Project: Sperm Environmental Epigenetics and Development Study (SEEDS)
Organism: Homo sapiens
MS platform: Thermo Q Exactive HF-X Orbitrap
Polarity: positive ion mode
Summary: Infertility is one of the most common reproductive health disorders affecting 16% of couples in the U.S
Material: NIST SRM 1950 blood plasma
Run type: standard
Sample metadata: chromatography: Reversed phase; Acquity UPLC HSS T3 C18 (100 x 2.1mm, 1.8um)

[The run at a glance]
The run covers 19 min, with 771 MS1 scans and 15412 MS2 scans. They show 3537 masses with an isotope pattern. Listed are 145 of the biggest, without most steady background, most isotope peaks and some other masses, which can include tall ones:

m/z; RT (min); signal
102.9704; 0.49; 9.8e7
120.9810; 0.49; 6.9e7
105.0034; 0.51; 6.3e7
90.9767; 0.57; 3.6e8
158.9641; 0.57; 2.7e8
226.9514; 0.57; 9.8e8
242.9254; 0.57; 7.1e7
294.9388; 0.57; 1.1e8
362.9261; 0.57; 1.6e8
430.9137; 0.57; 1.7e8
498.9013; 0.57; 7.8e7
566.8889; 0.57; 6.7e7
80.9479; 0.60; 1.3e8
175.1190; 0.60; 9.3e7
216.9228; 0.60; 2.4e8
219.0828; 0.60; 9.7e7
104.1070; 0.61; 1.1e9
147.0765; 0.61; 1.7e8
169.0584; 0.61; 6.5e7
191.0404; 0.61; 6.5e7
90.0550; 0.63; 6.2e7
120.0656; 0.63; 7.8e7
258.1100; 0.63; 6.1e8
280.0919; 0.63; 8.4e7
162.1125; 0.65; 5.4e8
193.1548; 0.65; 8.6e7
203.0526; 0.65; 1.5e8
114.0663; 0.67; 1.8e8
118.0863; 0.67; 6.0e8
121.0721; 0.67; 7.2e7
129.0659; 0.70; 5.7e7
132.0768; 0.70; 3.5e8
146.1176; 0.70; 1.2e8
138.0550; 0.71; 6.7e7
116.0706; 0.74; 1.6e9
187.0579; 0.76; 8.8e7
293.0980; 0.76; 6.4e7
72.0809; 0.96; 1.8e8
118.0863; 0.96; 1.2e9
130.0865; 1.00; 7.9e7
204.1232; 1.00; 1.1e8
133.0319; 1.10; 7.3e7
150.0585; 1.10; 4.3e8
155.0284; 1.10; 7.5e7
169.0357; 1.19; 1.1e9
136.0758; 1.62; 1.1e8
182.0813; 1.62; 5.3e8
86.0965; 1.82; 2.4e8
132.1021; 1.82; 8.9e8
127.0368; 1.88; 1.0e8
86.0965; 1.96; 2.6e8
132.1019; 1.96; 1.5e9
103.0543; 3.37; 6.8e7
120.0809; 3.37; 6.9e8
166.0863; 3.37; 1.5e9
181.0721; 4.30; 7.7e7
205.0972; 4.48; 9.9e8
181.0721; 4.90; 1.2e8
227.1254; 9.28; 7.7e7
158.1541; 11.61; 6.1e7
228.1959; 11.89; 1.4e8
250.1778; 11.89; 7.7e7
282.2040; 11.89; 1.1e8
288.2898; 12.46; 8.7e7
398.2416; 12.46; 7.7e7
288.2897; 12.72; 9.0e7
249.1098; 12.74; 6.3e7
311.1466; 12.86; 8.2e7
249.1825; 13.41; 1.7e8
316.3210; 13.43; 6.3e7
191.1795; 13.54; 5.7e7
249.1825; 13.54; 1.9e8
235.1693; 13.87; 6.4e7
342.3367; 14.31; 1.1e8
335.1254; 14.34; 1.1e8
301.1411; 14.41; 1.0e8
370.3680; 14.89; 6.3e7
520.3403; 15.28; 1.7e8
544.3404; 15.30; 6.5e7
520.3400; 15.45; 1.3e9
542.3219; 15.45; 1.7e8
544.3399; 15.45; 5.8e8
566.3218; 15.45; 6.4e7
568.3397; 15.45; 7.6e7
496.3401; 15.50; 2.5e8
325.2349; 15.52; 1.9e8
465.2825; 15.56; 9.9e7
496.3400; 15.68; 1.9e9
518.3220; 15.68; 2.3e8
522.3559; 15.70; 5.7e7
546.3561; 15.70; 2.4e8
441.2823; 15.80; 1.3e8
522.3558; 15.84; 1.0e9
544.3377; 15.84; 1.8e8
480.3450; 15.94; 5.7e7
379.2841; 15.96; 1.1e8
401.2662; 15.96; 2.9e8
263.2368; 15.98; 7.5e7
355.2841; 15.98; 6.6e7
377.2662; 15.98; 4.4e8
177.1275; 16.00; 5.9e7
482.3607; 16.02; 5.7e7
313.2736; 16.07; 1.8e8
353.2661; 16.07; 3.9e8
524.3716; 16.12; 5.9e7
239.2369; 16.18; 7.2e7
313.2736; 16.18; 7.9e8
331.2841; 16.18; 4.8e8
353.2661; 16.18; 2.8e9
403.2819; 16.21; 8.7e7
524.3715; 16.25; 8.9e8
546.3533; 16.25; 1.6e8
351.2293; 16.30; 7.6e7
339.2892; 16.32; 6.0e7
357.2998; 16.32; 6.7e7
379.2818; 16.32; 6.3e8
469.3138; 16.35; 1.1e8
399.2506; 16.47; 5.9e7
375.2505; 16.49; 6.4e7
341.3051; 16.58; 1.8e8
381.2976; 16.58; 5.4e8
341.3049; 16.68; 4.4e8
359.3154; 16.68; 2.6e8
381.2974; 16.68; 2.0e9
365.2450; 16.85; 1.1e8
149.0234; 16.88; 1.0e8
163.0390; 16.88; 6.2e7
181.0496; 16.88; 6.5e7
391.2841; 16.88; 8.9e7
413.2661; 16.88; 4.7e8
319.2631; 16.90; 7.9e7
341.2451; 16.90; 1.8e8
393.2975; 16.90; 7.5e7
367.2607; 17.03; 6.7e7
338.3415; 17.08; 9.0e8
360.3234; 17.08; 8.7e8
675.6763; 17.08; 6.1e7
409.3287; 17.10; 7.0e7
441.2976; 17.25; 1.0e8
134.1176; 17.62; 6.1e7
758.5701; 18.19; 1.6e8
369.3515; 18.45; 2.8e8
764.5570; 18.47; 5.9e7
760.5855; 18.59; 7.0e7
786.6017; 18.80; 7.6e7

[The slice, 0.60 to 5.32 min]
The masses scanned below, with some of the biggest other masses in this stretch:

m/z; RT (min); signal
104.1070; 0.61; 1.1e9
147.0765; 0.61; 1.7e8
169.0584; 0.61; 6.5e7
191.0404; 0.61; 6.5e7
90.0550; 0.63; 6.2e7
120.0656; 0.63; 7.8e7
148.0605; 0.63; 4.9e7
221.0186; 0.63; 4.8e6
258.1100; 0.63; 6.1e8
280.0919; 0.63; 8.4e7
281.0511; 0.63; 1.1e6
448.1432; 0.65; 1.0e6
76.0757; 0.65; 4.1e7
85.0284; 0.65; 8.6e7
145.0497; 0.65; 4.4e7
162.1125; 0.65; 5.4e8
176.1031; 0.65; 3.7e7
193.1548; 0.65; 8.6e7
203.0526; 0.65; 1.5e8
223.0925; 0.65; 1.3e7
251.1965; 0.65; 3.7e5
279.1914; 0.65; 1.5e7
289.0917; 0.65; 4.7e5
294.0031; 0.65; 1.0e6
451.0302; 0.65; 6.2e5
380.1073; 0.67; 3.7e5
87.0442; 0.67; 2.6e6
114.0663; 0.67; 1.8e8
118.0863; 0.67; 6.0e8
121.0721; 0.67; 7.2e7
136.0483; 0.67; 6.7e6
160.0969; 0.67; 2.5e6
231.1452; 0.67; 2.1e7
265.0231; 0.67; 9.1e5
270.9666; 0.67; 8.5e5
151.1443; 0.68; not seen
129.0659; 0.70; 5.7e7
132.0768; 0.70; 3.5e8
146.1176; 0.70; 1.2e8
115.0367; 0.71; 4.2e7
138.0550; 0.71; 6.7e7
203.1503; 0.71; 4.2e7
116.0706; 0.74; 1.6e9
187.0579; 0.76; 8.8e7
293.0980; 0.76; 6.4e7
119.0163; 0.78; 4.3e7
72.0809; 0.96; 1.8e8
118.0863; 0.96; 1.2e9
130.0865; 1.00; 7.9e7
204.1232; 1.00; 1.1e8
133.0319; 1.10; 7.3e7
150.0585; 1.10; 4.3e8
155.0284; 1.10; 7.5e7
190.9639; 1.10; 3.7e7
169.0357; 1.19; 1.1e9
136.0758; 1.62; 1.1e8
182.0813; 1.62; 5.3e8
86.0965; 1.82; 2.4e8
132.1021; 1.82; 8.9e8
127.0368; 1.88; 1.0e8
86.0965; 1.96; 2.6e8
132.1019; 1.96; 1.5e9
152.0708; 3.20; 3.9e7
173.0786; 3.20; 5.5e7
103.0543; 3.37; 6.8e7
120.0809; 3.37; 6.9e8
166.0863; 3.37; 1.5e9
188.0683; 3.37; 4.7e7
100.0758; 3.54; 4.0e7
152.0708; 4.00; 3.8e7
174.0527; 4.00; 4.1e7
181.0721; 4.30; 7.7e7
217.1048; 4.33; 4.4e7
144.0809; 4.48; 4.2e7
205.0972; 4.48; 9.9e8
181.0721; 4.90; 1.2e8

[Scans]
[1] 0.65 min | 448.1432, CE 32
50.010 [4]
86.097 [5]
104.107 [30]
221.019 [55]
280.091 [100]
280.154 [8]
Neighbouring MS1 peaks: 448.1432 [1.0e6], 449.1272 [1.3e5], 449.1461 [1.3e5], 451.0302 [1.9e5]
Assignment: Ion formula probably C16H27NNaO12+. This ion alone may not settle the call.
Annotated peaks:
280.091 C12H17NaO6+•
104.107 C5H14NO+
86.097 C5H12N+

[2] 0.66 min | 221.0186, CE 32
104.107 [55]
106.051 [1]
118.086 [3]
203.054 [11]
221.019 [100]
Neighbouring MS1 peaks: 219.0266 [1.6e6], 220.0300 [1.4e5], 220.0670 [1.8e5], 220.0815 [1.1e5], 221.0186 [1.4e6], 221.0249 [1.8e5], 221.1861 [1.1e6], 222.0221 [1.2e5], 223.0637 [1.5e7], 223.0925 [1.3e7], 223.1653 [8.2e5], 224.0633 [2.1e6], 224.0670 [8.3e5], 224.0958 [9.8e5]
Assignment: Composition C5H11NaO6P+; not identified further. Possibly formed in the source.

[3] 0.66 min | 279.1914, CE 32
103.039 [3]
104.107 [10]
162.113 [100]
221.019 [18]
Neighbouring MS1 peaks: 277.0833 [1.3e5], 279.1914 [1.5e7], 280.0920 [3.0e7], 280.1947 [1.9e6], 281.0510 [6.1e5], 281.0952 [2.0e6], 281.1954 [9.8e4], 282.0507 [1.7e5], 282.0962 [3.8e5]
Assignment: Ion formula probably C12H27N2O5+. A better scan would help confirm this.
Annotated peaks:
162.113 C7H16NO3+
104.107 C5H14NO+

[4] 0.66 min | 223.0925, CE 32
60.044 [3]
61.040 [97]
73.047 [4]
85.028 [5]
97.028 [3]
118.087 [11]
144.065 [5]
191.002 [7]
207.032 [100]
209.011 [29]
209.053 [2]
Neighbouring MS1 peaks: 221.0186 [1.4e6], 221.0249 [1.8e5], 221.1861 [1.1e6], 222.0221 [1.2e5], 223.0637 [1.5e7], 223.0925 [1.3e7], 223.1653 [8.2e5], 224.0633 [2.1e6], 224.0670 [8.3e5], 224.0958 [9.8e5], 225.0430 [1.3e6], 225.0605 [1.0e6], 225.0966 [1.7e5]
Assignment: Composition C7H15N2O6+; not identified further. A better scan would help confirm this. The spectrum may be mixed.

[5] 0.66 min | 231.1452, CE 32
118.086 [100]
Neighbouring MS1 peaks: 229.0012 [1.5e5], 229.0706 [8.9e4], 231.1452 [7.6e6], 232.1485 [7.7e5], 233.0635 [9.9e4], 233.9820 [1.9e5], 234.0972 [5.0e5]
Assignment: Composition C9H19N4O3+; not identified further. A better scan would help confirm this.
Annotated peaks:
118.086 C5H12NO2+

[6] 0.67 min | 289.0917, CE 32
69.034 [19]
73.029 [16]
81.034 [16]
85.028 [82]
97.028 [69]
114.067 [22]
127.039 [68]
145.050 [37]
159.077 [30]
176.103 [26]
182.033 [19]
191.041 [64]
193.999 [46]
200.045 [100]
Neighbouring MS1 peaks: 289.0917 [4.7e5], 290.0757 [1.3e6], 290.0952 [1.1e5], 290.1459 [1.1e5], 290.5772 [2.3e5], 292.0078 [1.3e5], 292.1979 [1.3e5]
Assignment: Composition C12H17O8+; not identified further. A better scan would help confirm this.

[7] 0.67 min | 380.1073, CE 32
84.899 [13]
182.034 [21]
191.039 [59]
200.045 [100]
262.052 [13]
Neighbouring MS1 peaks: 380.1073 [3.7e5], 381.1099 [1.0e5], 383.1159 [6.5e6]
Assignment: Ion formula probably C14H19N3NaO8+. This ion alone may not settle the call.
Annotated peaks:
182.034 C10H7NaO2+•

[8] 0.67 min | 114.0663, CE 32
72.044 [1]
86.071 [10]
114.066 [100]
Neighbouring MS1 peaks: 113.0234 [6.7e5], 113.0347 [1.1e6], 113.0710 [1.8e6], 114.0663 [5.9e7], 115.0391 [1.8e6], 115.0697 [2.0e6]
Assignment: [M+H]+ of C4H7N3O; best candidate, uncertain: Creatinine, CN1CC(=O)NC1=N.
Annotated peaks:
114.066 C4H8N3O+ (precursor)
86.071 C3H8N3+ loss of CO
72.044 C3H6NO+ loss of CH2N2
Structure candidates for C4H7N3O [M+H]+, most likely first:
Creatinine, CN1CC(=O)NC1=N: 0.59
none of these: 0.41

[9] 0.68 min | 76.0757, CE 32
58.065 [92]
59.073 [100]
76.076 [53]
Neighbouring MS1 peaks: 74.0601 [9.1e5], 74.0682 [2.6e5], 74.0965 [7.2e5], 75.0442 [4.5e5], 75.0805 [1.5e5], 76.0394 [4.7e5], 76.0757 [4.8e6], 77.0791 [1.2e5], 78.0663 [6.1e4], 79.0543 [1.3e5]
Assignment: Tentatively Trimethylamine N-oxide, C[N+](C)(C)[O-] or a related isomer (C3H9NO, [M+H]+).
Annotated peaks:
76.076 C3H10NO+ (precursor)
58.065 C3H8N+ loss of H2O
Structure candidates for C3H9NO [M+H]+, most likely first:
Trimethylamine N-oxide, C[N+](C)(C)[O-]: 0.48
N-methylethanamine oxide, CC[NH+](C)[O-]: 0.04
none of these: 0.48

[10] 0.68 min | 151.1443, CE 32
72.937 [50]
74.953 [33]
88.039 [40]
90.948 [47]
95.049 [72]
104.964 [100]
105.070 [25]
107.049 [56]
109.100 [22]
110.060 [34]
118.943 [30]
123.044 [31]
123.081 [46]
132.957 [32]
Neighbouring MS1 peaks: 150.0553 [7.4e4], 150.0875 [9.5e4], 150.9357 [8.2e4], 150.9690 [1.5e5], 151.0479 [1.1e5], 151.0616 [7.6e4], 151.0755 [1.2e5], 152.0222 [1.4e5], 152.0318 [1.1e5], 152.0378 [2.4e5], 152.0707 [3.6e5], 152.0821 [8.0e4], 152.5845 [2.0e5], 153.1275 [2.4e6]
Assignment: Ion formula probably C6H19N2O2+. This ion alone may not settle the call. Some main peaks are unassigned, so the spectrum may be mixed.

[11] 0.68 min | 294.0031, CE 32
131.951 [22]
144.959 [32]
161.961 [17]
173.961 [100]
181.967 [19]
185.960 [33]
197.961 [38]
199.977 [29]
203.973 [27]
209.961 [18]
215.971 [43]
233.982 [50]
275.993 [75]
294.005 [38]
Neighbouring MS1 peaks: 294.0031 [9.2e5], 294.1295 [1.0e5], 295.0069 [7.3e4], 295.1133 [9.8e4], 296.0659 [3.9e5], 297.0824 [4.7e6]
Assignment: Likely inorganic or metal-containing ion.

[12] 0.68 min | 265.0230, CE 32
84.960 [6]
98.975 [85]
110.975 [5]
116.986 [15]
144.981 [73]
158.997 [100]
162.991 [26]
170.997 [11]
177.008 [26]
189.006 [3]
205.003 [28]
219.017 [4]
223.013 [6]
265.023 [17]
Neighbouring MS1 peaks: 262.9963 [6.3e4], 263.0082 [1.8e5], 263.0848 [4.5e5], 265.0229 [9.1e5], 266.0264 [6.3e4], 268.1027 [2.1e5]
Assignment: Reads as calcium adduct ion (CaC7H13O8+).

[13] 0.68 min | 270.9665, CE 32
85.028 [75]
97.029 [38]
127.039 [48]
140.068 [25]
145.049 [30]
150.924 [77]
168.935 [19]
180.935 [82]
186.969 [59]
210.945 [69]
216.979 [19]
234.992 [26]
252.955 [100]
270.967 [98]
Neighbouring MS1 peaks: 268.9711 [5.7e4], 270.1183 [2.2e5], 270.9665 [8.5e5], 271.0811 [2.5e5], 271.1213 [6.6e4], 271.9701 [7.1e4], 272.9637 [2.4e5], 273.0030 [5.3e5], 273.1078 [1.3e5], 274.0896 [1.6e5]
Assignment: Precursor loses H2O to 252.955, C2H4O2 to 210.945. No formula scored well. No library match.

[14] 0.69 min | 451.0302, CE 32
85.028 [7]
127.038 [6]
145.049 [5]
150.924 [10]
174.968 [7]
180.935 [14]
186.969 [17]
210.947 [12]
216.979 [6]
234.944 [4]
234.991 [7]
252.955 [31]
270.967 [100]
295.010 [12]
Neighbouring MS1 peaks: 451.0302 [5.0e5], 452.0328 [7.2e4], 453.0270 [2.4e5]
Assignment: Likely inorganic or metal-containing ion.

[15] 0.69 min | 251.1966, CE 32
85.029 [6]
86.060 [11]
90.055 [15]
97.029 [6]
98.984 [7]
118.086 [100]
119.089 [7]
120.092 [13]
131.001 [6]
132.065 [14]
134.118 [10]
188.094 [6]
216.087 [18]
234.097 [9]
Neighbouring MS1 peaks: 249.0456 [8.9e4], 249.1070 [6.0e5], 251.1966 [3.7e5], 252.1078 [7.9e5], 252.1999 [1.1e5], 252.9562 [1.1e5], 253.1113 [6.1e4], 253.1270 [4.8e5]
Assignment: Formula candidates: C11H27N2O4+ 0.57. If C11H27N2O4+: peaks explained: 134.118 C6H16NO2+, 132.065 C5H10NO3+, 118.086 C5H12NO2+, 97.029 C5H5O2+, 90.055 C3H8NO2+, 86.060 C4H8NO+, 85.029 C4H5O2+. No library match.

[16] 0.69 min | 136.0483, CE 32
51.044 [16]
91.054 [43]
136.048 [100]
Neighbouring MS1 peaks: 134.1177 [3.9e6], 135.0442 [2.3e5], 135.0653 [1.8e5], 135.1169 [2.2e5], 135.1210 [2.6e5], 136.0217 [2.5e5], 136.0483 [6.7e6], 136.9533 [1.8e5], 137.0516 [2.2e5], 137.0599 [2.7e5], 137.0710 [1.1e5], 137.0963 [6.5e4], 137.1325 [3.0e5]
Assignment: Comes out with scan 8, and together they fit one molecule, C4H7N3O, as [M+H]+ there and [M+Na]+ here. The ion is then C4H7N3NaO+.

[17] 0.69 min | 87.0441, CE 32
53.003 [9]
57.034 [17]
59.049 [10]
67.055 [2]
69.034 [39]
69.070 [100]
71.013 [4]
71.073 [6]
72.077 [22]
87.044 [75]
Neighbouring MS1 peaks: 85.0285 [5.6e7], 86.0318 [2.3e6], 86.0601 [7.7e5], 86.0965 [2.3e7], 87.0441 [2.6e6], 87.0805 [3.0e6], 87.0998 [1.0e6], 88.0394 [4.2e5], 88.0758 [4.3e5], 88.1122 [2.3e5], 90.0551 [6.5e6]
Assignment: Ion C4H7O2+, likely [M+H]+ of C4H6O2; structure open. The spectrum may be mixed.

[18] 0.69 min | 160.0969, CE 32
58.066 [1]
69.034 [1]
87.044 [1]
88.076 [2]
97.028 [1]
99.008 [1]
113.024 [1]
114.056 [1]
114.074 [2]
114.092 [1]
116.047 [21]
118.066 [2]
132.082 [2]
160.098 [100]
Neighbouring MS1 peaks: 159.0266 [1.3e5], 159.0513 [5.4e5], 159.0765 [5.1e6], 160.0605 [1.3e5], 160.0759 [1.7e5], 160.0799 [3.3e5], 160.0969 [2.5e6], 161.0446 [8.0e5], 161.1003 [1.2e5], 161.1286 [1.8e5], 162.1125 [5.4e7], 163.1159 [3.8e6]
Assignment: Tentatively Betonicine, C[N+]1(C)CC(O)CC1C(=O)[O-] or a related isomer (C7H13NO3, [M+H]+).
Annotated peaks:
160.098 C7H14NO3+ (precursor)
114.092 C6H12NO+ loss of CH2O2
114.056 C5H8NO2+ loss of C2H6O
97.028 C5H5O2+
88.076 C4H10NO+ loss of C3H4O2
87.044 C4H7O2+ loss of C3H7NO
69.034 C4H5O+ loss of C3H9NO2
58.066 C3H8N+
Structure candidates for C7H13NO3 [M+H]+, most likely first:
Betonicine, C[N+]1(C)CC(O)CC1C(=O)[O-]: 0.35
4-hydroxy-1-methylpiperidine-2-carboxylic acid, CN1CCC(O)CC1C(=O)O: 0.04
Medicanine, O=C(O)C1CCN1CCCO: 0.04
none of these: 0.57

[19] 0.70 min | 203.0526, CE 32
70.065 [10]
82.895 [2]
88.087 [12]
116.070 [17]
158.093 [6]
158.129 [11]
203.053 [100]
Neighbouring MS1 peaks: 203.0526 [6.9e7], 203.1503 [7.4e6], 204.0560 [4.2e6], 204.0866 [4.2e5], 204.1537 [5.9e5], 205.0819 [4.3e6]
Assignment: No formula scored well. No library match.

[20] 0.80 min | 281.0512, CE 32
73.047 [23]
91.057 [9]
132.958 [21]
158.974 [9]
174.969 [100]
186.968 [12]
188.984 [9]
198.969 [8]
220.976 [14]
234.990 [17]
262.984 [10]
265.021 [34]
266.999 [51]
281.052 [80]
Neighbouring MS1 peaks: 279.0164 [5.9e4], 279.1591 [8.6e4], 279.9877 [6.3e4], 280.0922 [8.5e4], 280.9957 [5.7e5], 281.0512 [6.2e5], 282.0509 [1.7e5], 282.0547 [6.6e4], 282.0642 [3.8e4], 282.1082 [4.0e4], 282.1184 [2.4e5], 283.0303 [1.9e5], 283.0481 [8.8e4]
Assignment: Likely siloxane background ion.

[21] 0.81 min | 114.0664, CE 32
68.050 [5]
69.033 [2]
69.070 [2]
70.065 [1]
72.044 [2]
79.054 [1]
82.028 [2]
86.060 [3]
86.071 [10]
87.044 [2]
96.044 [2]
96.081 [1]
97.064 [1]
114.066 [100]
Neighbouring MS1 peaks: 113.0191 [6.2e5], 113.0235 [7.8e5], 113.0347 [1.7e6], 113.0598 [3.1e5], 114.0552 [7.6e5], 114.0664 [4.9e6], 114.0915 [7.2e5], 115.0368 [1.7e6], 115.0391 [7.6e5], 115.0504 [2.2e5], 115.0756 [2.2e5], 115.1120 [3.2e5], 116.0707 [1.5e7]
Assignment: [M+H]+ of C4H7N3O; probably Creatinine, CN1CC(=O)NC1=N or a near isomer.

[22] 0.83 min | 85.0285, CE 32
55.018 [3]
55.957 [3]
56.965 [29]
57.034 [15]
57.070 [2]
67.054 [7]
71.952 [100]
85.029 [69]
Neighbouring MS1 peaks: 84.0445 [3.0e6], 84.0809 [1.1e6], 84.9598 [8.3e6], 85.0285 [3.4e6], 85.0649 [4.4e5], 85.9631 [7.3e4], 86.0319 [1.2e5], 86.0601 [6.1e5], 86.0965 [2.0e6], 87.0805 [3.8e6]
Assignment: Composition C4H5O2+; not identified further. A better scan would help confirm this. The spectrum may be mixed.

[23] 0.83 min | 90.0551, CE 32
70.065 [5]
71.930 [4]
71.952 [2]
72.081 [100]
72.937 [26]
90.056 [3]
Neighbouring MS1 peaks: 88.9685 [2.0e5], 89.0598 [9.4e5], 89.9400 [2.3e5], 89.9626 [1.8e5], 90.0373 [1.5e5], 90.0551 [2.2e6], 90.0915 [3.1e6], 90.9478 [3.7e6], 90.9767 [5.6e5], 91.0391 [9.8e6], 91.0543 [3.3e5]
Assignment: Ion formula probably C3H8NO2+. Some main peaks are unassigned, so the spectrum may be mixed. The spectrum may be mixed.

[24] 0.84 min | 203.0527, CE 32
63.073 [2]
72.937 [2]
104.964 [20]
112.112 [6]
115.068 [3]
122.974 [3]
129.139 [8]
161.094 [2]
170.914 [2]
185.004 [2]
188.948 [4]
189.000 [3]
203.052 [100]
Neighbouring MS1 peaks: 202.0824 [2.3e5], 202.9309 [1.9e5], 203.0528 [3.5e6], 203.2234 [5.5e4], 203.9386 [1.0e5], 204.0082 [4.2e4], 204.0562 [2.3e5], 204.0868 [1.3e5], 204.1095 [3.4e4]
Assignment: Ion formula probably C6H12NaO6+. A better scan would help confirm this.

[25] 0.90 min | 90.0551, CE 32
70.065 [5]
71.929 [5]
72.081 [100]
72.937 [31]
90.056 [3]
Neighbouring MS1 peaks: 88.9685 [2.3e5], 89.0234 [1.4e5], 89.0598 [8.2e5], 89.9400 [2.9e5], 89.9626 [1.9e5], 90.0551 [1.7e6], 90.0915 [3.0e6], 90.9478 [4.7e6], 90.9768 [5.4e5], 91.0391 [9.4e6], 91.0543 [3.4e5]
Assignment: Ion formula probably C3H8NO2+. Some main peaks are unassigned, so the spectrum may be mixed. The spectrum may be mixed.

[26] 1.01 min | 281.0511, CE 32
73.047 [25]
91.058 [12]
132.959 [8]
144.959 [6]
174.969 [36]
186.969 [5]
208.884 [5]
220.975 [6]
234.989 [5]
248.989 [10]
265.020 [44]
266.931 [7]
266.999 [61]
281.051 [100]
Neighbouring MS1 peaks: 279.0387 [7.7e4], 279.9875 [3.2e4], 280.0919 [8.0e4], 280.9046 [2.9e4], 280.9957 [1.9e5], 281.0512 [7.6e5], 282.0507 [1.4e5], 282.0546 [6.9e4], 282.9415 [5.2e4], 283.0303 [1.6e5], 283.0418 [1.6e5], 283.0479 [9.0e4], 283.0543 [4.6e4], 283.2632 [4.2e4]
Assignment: Likely siloxane background ion.

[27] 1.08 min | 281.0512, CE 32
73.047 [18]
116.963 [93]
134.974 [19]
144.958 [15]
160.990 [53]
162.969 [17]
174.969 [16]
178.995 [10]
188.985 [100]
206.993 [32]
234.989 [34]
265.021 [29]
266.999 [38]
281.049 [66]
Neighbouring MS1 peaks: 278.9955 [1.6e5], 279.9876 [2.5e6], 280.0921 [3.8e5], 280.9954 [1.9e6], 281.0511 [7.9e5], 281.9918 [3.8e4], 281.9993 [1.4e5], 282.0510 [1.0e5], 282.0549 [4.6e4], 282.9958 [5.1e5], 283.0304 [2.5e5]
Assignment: Reads as iron adduct ion (FeC9H21O4S+). The spectrum may be mixed.

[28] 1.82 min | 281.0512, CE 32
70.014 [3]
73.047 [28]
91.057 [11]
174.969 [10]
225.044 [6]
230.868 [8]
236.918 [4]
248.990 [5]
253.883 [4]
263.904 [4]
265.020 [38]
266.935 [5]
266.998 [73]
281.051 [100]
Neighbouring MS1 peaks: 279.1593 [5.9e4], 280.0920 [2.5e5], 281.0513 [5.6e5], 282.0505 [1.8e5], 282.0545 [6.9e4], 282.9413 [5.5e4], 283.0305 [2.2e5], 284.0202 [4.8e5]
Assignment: Likely siloxane background ion.

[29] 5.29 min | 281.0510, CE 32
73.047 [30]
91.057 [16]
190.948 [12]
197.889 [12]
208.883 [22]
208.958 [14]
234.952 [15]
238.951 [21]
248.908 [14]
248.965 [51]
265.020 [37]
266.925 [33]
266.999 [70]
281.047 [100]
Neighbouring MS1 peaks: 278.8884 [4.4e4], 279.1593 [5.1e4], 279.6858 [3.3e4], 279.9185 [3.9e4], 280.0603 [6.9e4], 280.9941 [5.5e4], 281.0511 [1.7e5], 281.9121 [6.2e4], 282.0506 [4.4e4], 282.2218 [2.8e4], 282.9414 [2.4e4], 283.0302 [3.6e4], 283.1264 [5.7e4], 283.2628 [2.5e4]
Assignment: Likely siloxane background ion. A better scan would help confirm this.

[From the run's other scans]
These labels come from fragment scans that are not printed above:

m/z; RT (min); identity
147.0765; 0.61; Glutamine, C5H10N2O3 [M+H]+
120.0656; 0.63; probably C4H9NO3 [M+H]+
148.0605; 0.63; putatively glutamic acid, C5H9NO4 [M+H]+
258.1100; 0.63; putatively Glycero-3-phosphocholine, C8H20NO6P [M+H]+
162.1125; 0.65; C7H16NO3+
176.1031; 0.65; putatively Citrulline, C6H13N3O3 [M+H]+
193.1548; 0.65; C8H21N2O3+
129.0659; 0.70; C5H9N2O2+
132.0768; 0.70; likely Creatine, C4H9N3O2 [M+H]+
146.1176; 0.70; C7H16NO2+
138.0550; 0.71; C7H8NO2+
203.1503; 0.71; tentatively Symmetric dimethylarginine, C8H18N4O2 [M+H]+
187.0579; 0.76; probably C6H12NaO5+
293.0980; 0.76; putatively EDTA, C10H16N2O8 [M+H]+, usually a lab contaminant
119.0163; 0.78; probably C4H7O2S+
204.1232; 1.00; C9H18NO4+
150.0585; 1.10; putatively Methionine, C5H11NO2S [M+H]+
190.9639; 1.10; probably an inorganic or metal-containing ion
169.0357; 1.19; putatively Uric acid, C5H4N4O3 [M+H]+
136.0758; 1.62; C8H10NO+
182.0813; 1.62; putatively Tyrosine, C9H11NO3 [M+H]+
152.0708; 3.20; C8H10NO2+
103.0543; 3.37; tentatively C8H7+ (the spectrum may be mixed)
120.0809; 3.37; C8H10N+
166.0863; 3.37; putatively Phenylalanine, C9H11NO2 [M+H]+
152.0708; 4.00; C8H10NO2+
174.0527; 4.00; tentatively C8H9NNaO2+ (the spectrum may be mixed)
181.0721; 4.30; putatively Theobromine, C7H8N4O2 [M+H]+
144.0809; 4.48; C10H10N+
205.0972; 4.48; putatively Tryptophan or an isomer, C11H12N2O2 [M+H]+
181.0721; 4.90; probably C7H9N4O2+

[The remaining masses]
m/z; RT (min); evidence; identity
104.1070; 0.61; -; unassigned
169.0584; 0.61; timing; probably [M+Na]+ of the molecule that gives 147.0765 (Glutamine)
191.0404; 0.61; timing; probably [M+2Na-H]+ of the molecule that gives 147.0765 (Glutamine)
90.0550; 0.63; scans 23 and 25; tentatively C3H8NO2+ (the spectrum may be mixed)
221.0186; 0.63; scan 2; probably C5H11NaO6P+
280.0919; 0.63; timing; probably [M+Na]+ of the molecule that gives 258.1100 (putatively Glycero-3-phosphocholine)
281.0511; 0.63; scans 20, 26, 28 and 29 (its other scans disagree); probably a siloxane background ion
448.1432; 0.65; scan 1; tentatively C16H27NNaO12+
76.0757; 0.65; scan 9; tentatively Trimethylamine N-oxide or an isomer, C3H9NO [M+H]+
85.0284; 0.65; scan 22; probably C4H5O2+ (the spectrum may be mixed)
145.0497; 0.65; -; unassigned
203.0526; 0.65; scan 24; tentatively C6H12NaO6+
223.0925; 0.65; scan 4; probably C7H15N2O6+ (the spectrum may be mixed)
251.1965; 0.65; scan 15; unassigned
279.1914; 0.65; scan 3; tentatively C12H27N2O5+
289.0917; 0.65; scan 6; probably C12H17O8+
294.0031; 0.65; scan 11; probably an inorganic or metal-containing ion
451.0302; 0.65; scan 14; probably an inorganic or metal-containing ion
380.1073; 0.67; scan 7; tentatively C14H19N3NaO8+
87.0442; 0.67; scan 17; probably C4H6O2 [M+H]+ (the spectrum may be mixed)
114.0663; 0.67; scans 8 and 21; likely Creatinine or an isomer, C4H7N3O [M+H]+
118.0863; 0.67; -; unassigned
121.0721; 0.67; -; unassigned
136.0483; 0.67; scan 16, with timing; probably [M+Na]+ of the molecule that gives 114.0663 (likely Creatinine or an isomer)
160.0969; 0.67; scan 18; tentatively Betonicine or an isomer, C7H13NO3 [M+H]+
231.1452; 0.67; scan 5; probably C9H19N4O3+
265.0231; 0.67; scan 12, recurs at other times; probably a calcium adduct ion (perhaps background, or a peak's tail)
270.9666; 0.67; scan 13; unassigned
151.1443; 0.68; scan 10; tentatively C6H19N2O2+ (the spectrum may be mixed) (not in the survey scan, so doubtful)
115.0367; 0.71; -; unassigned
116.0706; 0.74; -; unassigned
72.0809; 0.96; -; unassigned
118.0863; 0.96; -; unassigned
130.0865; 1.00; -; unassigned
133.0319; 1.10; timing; probably [M+H-NH3]+ of the molecule that gives 150.0585 (putatively Methionine)
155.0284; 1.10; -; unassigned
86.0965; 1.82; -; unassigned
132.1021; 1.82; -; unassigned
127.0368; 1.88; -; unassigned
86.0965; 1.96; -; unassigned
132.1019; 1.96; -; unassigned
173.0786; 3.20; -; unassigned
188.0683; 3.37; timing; probably [M+Na]+ of the molecule that gives 166.0863 (putatively Phenylalanine)
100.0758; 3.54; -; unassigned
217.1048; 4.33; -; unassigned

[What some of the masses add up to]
- At 0.61 min, 3 masses probably come from one molecule, Glutamine (C5H10N2O3): 147.0765 [M+H]+, 169.0584 [M+Na]+ and 191.0404 [M+2Na-H]+.
- At 0.63 min, 2 masses probably come from one molecule, putatively Glycero-3-phosphocholine (C8H20NO6P): 258.1100 [M+H]+ and 280.0919 [M+Na]+.
- At 0.67 min, 2 masses probably come from one molecule, likely Creatinine or an isomer (C4H7N3O): 114.0663 [M+H]+ and 136.0483 [M+Na]+.
- At 1.10 min, 2 masses probably come from one molecule, putatively Methionine (C5H11NO2S): 150.0585 [M+H]+ and 133.0319 [M+H-NH3]+.
- At 3.37 min, 2 masses probably come from one molecule, putatively Phenylalanine (C9H11NO2): 166.0863 [M+H]+ and 188.0683 [M+Na]+.